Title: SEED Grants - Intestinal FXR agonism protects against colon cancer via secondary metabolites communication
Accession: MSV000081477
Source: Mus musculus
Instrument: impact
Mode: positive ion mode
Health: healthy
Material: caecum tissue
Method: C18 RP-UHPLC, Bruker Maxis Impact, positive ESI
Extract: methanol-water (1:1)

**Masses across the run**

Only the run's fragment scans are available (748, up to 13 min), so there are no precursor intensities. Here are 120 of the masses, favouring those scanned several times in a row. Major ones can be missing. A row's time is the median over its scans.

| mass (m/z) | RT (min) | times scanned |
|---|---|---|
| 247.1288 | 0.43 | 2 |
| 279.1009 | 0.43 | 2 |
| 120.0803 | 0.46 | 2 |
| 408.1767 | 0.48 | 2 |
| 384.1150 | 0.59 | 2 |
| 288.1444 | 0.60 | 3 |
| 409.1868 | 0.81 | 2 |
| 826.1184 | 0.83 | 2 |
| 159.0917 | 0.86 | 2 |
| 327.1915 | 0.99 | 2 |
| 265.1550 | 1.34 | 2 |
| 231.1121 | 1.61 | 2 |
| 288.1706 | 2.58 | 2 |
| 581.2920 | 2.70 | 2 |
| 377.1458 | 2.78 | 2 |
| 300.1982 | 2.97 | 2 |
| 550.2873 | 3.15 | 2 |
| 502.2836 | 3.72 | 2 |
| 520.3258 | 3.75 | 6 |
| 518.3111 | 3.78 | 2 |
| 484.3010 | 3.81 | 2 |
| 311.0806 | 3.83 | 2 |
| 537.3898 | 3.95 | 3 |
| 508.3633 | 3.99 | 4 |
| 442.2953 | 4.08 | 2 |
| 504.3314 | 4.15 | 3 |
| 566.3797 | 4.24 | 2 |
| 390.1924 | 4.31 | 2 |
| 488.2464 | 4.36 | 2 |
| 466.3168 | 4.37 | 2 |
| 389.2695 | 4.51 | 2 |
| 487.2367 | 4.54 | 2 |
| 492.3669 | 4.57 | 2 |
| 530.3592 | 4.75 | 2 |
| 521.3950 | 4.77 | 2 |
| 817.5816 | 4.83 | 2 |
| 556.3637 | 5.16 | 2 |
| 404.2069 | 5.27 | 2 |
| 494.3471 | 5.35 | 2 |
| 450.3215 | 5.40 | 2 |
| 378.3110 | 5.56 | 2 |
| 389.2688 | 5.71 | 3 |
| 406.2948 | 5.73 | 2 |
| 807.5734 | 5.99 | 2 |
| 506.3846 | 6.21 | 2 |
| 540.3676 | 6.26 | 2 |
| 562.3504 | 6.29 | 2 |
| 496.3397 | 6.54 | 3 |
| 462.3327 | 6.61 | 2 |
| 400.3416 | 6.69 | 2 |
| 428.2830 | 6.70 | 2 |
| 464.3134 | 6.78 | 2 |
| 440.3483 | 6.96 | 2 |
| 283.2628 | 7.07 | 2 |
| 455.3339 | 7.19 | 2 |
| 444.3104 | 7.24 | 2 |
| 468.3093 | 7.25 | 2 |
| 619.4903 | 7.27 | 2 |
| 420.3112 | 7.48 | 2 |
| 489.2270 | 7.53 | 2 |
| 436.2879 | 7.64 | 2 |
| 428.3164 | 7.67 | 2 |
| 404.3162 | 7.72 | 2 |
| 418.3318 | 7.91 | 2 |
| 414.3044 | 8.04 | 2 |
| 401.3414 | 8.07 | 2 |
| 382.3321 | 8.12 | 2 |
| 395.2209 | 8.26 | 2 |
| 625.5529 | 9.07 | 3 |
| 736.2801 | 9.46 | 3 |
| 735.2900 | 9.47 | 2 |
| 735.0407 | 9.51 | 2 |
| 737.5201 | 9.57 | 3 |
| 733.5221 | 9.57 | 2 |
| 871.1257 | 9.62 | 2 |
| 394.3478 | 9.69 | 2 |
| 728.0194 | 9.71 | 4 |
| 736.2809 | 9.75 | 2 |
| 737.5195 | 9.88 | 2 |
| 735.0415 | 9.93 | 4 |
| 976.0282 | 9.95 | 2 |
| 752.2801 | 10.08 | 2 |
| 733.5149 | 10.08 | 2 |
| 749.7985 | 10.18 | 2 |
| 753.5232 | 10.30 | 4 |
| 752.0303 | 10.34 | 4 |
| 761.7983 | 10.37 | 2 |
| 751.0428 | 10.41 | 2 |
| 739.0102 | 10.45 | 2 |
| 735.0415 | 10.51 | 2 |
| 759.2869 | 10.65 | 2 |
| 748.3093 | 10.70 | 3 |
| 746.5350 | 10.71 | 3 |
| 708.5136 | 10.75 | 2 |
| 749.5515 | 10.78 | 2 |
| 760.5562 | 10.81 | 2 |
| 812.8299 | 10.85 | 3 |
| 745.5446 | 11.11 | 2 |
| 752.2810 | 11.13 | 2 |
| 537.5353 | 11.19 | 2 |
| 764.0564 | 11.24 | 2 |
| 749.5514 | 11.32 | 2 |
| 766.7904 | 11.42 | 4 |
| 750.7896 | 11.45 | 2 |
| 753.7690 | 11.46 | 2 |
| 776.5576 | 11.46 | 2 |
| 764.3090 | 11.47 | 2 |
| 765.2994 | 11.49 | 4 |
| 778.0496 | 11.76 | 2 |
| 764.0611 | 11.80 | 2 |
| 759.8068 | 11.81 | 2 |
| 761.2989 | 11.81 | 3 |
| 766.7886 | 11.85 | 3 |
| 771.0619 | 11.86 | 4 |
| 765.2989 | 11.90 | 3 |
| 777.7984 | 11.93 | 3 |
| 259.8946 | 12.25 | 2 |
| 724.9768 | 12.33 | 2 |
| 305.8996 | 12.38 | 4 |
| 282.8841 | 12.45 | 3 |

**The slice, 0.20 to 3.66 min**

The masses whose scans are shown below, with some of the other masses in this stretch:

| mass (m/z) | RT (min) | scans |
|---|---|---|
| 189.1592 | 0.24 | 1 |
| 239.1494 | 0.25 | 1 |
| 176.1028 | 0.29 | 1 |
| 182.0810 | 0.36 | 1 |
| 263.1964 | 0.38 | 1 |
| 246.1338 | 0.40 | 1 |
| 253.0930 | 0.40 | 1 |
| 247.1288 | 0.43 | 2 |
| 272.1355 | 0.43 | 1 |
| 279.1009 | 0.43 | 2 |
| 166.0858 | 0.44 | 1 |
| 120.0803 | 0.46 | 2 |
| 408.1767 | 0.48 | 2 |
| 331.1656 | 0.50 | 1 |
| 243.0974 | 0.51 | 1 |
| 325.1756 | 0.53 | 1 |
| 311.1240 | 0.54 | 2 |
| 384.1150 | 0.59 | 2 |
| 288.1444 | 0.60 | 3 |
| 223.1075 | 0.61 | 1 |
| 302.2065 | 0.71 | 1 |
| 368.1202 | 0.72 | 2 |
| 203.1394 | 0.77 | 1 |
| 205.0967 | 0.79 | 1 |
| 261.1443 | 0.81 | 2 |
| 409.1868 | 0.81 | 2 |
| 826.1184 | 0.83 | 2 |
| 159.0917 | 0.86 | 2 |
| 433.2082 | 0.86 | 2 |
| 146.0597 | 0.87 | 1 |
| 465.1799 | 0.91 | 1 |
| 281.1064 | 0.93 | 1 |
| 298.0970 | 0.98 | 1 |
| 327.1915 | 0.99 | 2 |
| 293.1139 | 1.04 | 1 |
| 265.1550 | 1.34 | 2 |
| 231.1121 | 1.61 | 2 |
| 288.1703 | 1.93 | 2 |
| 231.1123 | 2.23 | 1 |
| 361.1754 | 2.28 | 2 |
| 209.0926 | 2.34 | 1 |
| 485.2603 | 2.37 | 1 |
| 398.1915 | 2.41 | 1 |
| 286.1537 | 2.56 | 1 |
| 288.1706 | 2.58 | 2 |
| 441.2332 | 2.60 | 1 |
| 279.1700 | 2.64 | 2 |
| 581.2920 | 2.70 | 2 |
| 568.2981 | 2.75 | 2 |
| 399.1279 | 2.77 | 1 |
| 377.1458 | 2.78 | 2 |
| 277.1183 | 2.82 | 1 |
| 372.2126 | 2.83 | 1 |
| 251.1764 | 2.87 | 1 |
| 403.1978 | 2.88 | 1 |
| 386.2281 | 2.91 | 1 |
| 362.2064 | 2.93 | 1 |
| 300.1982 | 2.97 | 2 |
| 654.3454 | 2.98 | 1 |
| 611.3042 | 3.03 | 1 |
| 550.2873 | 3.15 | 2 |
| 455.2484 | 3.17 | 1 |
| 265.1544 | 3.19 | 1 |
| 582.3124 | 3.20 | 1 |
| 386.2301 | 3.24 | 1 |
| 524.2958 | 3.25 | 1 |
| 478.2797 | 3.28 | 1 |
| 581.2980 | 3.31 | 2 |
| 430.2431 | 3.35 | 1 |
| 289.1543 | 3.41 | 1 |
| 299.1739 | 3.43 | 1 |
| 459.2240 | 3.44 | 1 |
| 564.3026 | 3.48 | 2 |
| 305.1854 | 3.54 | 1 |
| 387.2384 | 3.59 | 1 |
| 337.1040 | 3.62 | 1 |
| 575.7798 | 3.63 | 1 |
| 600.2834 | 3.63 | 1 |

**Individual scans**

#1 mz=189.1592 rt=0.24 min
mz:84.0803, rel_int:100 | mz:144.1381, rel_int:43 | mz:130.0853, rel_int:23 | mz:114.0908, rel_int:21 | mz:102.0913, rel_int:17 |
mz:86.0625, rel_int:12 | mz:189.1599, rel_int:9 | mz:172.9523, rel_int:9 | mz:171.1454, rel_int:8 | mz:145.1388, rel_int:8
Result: Ion formula C9H21N2O2+; adduct and structure open. Likely class: Carboxylic acids and derivatives.

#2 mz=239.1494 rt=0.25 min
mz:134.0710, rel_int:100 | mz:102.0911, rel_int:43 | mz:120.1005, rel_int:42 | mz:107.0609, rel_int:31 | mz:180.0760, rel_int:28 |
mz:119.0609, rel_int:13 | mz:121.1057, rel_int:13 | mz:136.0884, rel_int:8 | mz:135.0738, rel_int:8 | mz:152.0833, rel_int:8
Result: Ranked ion formulas (unconfirmed): C11H19N4O2+ 0.33. Precursor loses C3H9N to 180.0760. Small ions: 134.0710 C7H8N3+, 102.0911 C5H12NO+.

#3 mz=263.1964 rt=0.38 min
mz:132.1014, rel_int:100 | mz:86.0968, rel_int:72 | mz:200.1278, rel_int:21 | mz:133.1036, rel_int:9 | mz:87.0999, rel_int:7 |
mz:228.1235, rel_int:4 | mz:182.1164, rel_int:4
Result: Fragment formulas: 200.1278 C10H18NO3+, 132.1014 C6H14NO2+, 86.0968 C5H12N+. Ion formula C12H27N2O4+; adduct and structure open.

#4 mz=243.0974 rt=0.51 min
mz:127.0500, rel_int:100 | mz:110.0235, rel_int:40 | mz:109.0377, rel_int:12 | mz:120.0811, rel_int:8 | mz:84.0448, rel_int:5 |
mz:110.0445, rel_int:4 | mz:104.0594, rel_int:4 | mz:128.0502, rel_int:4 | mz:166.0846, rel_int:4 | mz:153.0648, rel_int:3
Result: Likely 5-Methyl-3-deoxyuridine, Cc1cn(C2OC(CO)CC2O)c(=O)[nH]c1=O or a close isomer (C10H14N2O5, [M+H]+).

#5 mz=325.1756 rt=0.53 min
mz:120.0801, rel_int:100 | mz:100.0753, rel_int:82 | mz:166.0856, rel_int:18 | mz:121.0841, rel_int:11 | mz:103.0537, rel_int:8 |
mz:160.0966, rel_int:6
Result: Ranked ion formulas (unconfirmed): C16H25N2O5+ 0.50. Top candidate: [M+H]+ of C16H24N2O5. Small ions: 160.0966 C7H14NO3+, 120.0801 C8H10N+, 103.0537 C8H7+. Often a marker: 120.0801 (phenylalanine immonium); isomers are possible.

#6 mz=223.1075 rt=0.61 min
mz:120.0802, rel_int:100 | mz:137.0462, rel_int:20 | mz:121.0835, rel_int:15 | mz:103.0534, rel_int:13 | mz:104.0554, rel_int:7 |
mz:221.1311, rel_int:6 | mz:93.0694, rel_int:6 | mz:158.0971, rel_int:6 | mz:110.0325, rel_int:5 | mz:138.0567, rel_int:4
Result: Likely formula C11H14N2O3 ([M+H]+, ion C11H15N2O3+).
Chance of each structure for C11H14N2O3 [M+H]+:
  Glycyl-phenylalanine, NCC(=O)NC(Cc1ccccc1)C(=O)O, p=0.10
  other, p=0.90

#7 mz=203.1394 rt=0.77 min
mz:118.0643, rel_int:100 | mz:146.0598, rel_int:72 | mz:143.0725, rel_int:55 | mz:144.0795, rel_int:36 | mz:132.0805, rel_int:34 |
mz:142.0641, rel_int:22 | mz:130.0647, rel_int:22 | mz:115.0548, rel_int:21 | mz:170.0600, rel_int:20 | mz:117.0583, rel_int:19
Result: [M+H]+ of C9H18N2O3; a weak lead is Ala-Leu, CC(C)CC(NC(=O)C(C)N)C(=O)O or something close to it. Much of the strong signal is not assigned to this ion.

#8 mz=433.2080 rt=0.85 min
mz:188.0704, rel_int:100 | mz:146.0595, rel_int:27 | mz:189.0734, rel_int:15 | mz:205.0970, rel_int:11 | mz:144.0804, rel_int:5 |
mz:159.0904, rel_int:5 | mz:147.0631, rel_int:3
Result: Fragment formulas: 205.0970 C11H13N2O2+, 188.0704 C11H10NO2+, 146.0595 C9H8NO+. Likely formula C21H28N4O6 ([M+H]+, ion C21H29N4O6+).

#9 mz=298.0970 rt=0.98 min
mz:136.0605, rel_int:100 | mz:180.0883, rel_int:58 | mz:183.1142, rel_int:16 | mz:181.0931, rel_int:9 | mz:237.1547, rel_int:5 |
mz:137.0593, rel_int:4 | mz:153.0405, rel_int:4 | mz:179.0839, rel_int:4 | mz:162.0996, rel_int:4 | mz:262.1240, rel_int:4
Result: Likely formula C11H15N5O3S ([M+H]+, ion C11H16N5O3S+). This scan alone may not settle the call.
Chance of each structure for C11H15N5O3S [M+H]+:
  5'-methylthioadenosine, CSCC1OC(n2cnc3c(N)ncnc32)C(O)C1O, p=0.25
  CSC1C(O)C(CO)OC1n1cnc2c(N)ncnc21, p=0.05
  other, p=0.70

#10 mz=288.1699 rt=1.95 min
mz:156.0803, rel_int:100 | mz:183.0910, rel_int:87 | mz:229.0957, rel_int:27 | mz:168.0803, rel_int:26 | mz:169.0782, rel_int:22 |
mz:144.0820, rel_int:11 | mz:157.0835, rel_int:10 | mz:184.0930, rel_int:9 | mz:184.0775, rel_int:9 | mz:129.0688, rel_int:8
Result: Best ion formula, uncertain: C16H22N3O2+.

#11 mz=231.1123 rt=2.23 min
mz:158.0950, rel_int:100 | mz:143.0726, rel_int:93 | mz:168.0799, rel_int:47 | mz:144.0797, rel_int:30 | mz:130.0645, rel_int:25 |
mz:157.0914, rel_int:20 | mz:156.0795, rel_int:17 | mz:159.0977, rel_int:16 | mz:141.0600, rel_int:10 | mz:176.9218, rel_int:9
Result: Ion formula C13H15N2O2+; adduct and structure open. This scan alone may not settle the call.

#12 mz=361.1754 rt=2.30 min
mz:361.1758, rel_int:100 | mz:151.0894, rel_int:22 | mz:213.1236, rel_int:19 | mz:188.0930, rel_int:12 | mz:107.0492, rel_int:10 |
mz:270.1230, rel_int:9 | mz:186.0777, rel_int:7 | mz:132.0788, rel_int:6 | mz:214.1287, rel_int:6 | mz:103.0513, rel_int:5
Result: Small ions: 107.0492 C7H7O+.

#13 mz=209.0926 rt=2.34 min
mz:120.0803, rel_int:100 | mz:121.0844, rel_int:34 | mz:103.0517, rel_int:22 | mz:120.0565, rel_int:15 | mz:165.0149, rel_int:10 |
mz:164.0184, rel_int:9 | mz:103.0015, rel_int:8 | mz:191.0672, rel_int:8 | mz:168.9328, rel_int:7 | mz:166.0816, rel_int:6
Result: Best ion formula, uncertain: C10H13N2O3+. The call may need more than this one scan.
Chance of each structure for C10H12N2O3 [M+H]+:
  N-carbamoylphenylalanine, NC(=O)NC(Cc1ccccc1)C(=O)O, p=0.29
  other, p=0.71

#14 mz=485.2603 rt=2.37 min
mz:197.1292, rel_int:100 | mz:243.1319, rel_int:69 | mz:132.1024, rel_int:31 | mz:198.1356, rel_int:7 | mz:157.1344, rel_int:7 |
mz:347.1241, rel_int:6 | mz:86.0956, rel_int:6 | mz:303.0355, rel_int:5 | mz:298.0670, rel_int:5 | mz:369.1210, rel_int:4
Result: Best ion formula, uncertain: C22H37N4O8+. This scan alone may not settle the call.

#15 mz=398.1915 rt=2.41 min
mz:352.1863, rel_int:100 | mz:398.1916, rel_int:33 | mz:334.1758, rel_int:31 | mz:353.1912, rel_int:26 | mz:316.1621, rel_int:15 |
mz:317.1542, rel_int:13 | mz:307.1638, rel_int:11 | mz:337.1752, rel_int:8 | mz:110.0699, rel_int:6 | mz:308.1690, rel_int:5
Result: Ranked ion formulas (unconfirmed): C18H28N3O7+ 0.68. Top candidate: [M+H]+ of C18H27N3O7. Assuming C18H28N3O7+: peaks explained: 352.1863 C17H26N3O5+, 334.1758 C17H24N3O4+. Precursor loses CH2O2 to 352.1863, CH2O2 + H2O to 334.1758.

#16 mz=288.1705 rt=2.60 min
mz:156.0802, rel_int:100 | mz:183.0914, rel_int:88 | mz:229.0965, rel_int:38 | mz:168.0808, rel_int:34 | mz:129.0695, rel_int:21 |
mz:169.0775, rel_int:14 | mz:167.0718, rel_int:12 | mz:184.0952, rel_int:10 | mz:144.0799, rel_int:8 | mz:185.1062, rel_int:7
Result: Best ion formula, uncertain: C16H22N3O2+.

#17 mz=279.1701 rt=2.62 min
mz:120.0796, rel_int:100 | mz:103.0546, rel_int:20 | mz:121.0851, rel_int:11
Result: Likely formula C15H22N2O3 ([M+H]+, ion C15H23N2O3+). This scan alone may not settle the call.

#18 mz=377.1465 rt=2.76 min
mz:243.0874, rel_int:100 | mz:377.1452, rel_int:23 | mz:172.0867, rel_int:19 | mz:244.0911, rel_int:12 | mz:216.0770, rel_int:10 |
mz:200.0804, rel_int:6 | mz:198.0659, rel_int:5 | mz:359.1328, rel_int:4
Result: [M+H]+, C17H20N4O6, O=c1[nH]c(=O)nc2n(CC(O)C(O)C(O)CO)c3cc(C)c(C)cc3nc1-2, Riboflavin [level 2]

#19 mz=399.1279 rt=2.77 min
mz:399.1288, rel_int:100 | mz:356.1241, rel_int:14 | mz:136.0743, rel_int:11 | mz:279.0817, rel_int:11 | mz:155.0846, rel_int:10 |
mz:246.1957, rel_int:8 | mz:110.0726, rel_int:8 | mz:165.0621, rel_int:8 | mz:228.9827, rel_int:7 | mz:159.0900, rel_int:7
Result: Elutes with scan 18, and the two masses fit one molecule, C17H20N4O6, as [M+H]+ there and [M+Na]+ here. The ion is then C17H20N4NaO6+.

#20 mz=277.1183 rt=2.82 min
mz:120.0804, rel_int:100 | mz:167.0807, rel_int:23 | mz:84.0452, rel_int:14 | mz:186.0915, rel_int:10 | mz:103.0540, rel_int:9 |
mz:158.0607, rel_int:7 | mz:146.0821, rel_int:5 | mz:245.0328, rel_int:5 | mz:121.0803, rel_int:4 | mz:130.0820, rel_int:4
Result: Fragments: 186.0915 C12H12NO+, 167.0807 C8H11N2O2+, 120.0804 C8H10N+, 84.0452 C4H6NO+. Likely formula C14H16N2O4 ([M+H]+, ion C14H17N2O4+).

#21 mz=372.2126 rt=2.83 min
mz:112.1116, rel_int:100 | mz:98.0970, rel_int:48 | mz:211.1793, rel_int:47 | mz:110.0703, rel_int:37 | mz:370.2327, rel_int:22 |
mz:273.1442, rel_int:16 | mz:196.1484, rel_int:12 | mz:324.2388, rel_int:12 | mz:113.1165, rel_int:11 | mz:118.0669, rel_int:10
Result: Ranked ion formulas (unconfirmed): C17H30N3O6+ 0.17. Small ions: 112.1116 C7H14N+, 110.0703 C5H8N3+, 98.0970 C6H12N+. Often a marker: 110.0703 (histidine immonium); isomers are possible.

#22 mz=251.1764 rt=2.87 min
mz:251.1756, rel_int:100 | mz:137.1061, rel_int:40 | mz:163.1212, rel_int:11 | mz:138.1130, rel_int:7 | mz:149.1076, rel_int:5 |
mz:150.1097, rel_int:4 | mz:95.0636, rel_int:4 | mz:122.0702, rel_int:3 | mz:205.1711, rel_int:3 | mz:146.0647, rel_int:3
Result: Best ion formula, uncertain: C14H23N2O2+. This scan alone may not settle the call.

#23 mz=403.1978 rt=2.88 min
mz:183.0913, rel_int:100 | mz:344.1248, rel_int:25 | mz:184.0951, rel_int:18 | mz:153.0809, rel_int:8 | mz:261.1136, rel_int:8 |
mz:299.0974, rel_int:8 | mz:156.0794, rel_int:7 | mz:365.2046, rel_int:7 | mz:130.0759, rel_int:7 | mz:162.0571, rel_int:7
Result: Best ion formula, uncertain: C20H27N4O5+.

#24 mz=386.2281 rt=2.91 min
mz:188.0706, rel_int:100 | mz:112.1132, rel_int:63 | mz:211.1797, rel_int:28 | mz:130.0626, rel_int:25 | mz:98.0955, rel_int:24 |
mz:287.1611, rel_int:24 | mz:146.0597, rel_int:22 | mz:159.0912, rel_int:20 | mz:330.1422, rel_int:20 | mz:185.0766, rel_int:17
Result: Best ion formula, uncertain: C18H32N3O6+. This scan alone may not settle the call.

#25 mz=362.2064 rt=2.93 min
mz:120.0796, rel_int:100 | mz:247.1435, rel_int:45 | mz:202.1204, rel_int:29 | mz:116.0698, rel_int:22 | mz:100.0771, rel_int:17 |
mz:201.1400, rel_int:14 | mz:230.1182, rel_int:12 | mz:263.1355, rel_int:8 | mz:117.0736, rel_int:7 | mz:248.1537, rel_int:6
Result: Likely formula C19H27N3O4 ([M+H]+, ion C19H28N3O4+).
Chance of each structure for C19H27N3O4 [M+H]+:
  Val-Phe-Pro, CC(C)C(N)C(=O)NC(Cc1ccccc1)C(=O)N1CCCC1C(=O)O, p=0.27
  Phe-Val-Pro, CC(C)C(NC(=O)C(N)Cc1ccccc1)C(=O)N1CCCC1C(=O)O, p=0.22
  CCCC(N)C(=O)NC(Cc1ccccc1)C(=O)N1CCCC1C(=O)O (in silico), p=0.03
  other, p=0.48

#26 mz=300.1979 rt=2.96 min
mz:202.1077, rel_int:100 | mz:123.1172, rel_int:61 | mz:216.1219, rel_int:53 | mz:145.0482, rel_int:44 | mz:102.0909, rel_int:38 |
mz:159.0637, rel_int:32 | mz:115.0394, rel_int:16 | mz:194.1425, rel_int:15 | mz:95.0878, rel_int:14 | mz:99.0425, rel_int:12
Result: Reads as magnesium adduct ion (MgC12H31NO4Na+).

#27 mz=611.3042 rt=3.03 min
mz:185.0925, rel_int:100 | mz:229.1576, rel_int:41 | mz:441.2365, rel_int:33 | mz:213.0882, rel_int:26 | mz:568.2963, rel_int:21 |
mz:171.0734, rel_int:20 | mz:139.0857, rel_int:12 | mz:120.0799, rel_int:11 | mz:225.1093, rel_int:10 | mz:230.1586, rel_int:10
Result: Precursor loses HNCO to 568.2963. Small ions: 120.0799 C8H10N+.

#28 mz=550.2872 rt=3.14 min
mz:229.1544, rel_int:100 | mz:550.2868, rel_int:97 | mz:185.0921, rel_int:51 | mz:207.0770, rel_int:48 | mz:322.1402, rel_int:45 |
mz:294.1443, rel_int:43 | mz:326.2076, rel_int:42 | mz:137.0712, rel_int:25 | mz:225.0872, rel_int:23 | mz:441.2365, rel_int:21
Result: Likely formula C26H39N5O8 ([M+H]+, ion C26H40N5O8+).

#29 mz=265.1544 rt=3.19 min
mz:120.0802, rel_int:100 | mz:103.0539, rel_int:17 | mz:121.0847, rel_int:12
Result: Likely formula C14H20N2O3 ([M+H]+, ion C14H21N2O3+). Likely class: Carboxylic acids and derivatives. This scan alone may not settle the call.

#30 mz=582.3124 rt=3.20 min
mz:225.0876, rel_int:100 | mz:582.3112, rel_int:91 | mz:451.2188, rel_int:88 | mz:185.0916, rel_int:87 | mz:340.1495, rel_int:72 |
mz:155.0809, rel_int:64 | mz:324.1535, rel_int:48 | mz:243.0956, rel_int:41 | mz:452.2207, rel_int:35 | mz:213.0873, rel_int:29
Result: Peaks explained: 451.2188 C21H31N4O7+, 225.0876 C10H13N2O4+, 185.0916 C8H13N2O3+. Likely formula C27H43N5O9 ([M+H]+, ion C27H44N5O9+).
Chance of each structure for C27H43N5O9 [M+H]+:
  CCC(C)C(NC(=O)C1CCCCN1C(=O)C1CCCN1C(=O)CC(NC(=O)C1CC(O)CCN1)C(=O)O)C(=O)O (in silico), p=0.11
  other, p=0.89

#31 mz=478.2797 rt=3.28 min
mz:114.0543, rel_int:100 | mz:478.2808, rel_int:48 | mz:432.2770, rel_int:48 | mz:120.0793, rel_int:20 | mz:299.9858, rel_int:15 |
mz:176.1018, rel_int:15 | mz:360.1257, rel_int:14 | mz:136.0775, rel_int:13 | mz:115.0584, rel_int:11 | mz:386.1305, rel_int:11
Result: Best ion formula, uncertain: C26H40NO7+.

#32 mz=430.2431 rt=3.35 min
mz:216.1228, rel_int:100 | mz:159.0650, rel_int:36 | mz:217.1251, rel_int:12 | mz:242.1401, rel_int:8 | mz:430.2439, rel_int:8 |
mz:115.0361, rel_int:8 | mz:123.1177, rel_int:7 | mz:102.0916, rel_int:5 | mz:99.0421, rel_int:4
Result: Best ion formula, uncertain: C21H36NO8+. This scan alone may not settle the call.

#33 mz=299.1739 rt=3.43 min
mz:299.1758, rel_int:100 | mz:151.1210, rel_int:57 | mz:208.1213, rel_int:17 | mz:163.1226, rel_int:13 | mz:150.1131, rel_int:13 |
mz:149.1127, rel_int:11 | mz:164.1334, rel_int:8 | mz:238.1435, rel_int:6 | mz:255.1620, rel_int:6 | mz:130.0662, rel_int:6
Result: Small ions: 163.1226 C10H15N2+.

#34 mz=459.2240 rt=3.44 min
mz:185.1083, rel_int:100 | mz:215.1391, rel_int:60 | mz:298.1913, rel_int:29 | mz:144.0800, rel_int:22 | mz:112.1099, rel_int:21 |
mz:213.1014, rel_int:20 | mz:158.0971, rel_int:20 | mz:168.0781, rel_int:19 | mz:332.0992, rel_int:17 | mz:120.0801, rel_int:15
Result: Small ions: 144.0800 C10H10N+, 120.0801 C8H10N+.

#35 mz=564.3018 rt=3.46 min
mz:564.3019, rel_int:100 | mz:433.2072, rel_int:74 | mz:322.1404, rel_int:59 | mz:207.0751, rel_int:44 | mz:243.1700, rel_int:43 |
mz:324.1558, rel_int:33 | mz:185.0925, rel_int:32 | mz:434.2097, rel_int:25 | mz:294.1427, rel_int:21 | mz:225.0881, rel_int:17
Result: Peaks explained: 433.2072 C21H29N4O6+, 324.1558 C15H22N3O5+, 243.1700 C12H23N2O3+, 185.0925 C8H13N2O3+. Likely formula C27H41N5O8 ([M+H]+, ion C27H42N5O8+).
Chance of each structure for C27H41N5O8 [M+H]+:
  CCC(C)C1NC(=O)C2CCCCN2C(=O)C2CCCN2C(=O)CC(C(=O)O)NC(=O)C2CC(CCN2)OC1=O, p=0.47
  other, p=0.53

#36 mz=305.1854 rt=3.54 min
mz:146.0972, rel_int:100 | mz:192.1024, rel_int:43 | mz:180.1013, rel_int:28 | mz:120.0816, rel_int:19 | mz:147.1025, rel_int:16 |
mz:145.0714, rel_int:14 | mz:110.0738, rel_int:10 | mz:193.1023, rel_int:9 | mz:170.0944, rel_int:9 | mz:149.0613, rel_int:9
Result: Likely formula C17H24N2O3 ([M+H]+, ion C17H25N2O3+).

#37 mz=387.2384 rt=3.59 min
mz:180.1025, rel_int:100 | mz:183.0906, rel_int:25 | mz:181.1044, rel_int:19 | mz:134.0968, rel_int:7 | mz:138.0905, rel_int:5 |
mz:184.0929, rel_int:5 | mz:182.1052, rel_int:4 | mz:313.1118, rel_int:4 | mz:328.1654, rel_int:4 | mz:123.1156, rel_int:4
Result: Ranked ion formulas (unconfirmed): C21H31N4O3+ 0.13. Small ions: 134.0968 C9H12N+.

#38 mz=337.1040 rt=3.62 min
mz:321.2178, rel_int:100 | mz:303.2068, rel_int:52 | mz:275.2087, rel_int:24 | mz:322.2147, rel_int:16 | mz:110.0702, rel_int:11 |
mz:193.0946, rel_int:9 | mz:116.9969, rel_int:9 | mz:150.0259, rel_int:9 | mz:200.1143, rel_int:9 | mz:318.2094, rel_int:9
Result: Unknown.

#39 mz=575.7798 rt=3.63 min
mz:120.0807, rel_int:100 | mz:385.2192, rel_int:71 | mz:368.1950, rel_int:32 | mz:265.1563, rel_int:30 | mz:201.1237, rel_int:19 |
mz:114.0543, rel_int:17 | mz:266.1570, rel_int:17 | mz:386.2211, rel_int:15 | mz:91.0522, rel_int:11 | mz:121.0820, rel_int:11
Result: Small ions: 120.0807 C8H10N+, 114.0543 C5H8NO2+. Often a marker: 120.0807 (phenylalanine immonium); isomers are possible.

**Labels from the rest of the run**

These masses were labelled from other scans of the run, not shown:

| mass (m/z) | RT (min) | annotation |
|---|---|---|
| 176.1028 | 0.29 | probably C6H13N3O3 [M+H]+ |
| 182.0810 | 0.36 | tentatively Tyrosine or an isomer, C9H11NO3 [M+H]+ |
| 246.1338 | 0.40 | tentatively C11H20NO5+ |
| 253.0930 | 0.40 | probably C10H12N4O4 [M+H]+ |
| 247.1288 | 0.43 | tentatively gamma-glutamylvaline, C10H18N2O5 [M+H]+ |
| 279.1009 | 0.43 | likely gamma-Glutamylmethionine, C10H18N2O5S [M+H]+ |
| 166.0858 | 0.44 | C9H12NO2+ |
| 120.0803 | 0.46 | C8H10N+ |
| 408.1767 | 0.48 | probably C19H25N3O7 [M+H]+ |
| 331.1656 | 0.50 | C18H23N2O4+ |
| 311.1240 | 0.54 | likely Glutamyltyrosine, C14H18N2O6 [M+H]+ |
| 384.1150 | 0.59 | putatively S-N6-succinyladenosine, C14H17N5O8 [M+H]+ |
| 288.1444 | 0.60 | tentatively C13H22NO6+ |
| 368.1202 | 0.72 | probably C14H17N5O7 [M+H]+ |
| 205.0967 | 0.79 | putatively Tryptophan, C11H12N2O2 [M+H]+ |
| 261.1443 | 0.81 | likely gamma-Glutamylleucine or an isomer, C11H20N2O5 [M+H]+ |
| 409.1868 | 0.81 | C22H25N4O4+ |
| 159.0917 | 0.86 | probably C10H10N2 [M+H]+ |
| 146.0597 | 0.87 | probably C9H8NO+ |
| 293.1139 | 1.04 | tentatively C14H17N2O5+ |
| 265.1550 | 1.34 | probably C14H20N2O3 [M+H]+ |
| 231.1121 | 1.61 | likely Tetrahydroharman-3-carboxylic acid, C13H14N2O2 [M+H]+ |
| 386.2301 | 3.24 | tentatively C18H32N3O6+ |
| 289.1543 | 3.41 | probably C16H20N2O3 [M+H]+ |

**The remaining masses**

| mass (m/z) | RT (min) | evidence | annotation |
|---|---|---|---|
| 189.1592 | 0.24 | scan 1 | C9H21N2O2+ |
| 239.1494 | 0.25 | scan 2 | not assigned |
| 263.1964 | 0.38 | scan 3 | C12H27N2O4+ |
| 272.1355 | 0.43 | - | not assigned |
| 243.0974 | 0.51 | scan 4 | likely 5-Methyl-3-deoxyuridine or an isomer, C10H14N2O5 [M+H]+ |
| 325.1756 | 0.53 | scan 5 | not assigned |
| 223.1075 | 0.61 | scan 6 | probably C11H14N2O3 [M+H]+ |
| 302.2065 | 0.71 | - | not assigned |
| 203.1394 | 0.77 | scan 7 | tentatively Ala-Leu or an isomer, C9H18N2O3 [M+H]+ (the spectrum may be mixed) |
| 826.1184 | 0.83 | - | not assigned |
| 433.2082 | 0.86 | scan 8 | probably C21H28N4O6 [M+H]+ |
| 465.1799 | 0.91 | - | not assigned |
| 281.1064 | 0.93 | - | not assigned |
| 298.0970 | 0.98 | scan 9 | probably C11H15N5O3S [M+H]+ |
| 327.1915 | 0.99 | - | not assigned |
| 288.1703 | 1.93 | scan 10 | tentatively C16H22N3O2+ |
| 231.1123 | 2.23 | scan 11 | probably C13H15N2O2+ |
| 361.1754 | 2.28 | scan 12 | not assigned |
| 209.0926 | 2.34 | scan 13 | tentatively C10H13N2O3+ |
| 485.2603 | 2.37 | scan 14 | tentatively C22H37N4O8+ |
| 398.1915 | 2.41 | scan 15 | not assigned |
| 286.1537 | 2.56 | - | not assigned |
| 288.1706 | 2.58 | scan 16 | tentatively C16H22N3O2+ |
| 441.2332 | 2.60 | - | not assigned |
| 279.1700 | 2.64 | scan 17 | probably C15H22N2O3 [M+H]+ |
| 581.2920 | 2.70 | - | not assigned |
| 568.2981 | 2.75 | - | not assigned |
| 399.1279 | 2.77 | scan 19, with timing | probably [M+Na]+ of the molecule that gives 377.1458 (putatively Riboflavin) |
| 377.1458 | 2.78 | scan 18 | putatively Riboflavin, C17H20N4O6 [M+H]+ |
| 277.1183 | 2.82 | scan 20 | probably C14H16N2O4 [M+H]+ |
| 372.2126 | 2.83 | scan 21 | not assigned |
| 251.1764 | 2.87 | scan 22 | tentatively C14H23N2O2+ |
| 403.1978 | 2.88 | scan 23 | tentatively C20H27N4O5+ |
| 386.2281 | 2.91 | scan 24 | tentatively C18H32N3O6+ |
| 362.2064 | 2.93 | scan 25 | probably C19H27N3O4 [M+H]+ |
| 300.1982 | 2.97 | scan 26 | probably a magnesium adduct ion |
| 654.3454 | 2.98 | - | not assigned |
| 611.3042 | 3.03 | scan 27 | not assigned |
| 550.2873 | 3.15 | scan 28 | probably C26H39N5O8 [M+H]+ |
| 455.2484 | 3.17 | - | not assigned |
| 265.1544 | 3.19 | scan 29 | probably C14H20N2O3 [M+H]+ |
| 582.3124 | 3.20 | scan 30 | probably C27H43N5O9 [M+H]+ |
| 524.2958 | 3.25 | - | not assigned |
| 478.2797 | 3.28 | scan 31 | tentatively C26H40NO7+ |
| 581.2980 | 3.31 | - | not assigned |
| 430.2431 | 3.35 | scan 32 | tentatively C21H36NO8+ |
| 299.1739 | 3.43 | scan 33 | not assigned |
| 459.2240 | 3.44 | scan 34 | not assigned |
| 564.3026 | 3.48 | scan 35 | probably C27H41N5O8 [M+H]+ |
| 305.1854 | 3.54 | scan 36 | probably C17H24N2O3 [M+H]+ |
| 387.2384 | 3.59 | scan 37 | not assigned |
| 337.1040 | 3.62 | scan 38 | not assigned |
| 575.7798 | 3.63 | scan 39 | not assigned |
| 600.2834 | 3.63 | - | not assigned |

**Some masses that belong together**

- At 2.78 min, 2 masses probably come from one molecule, putatively Riboflavin (C17H20N4O6): 377.1458 [M+H]+ and 399.1279 [M+Na]+.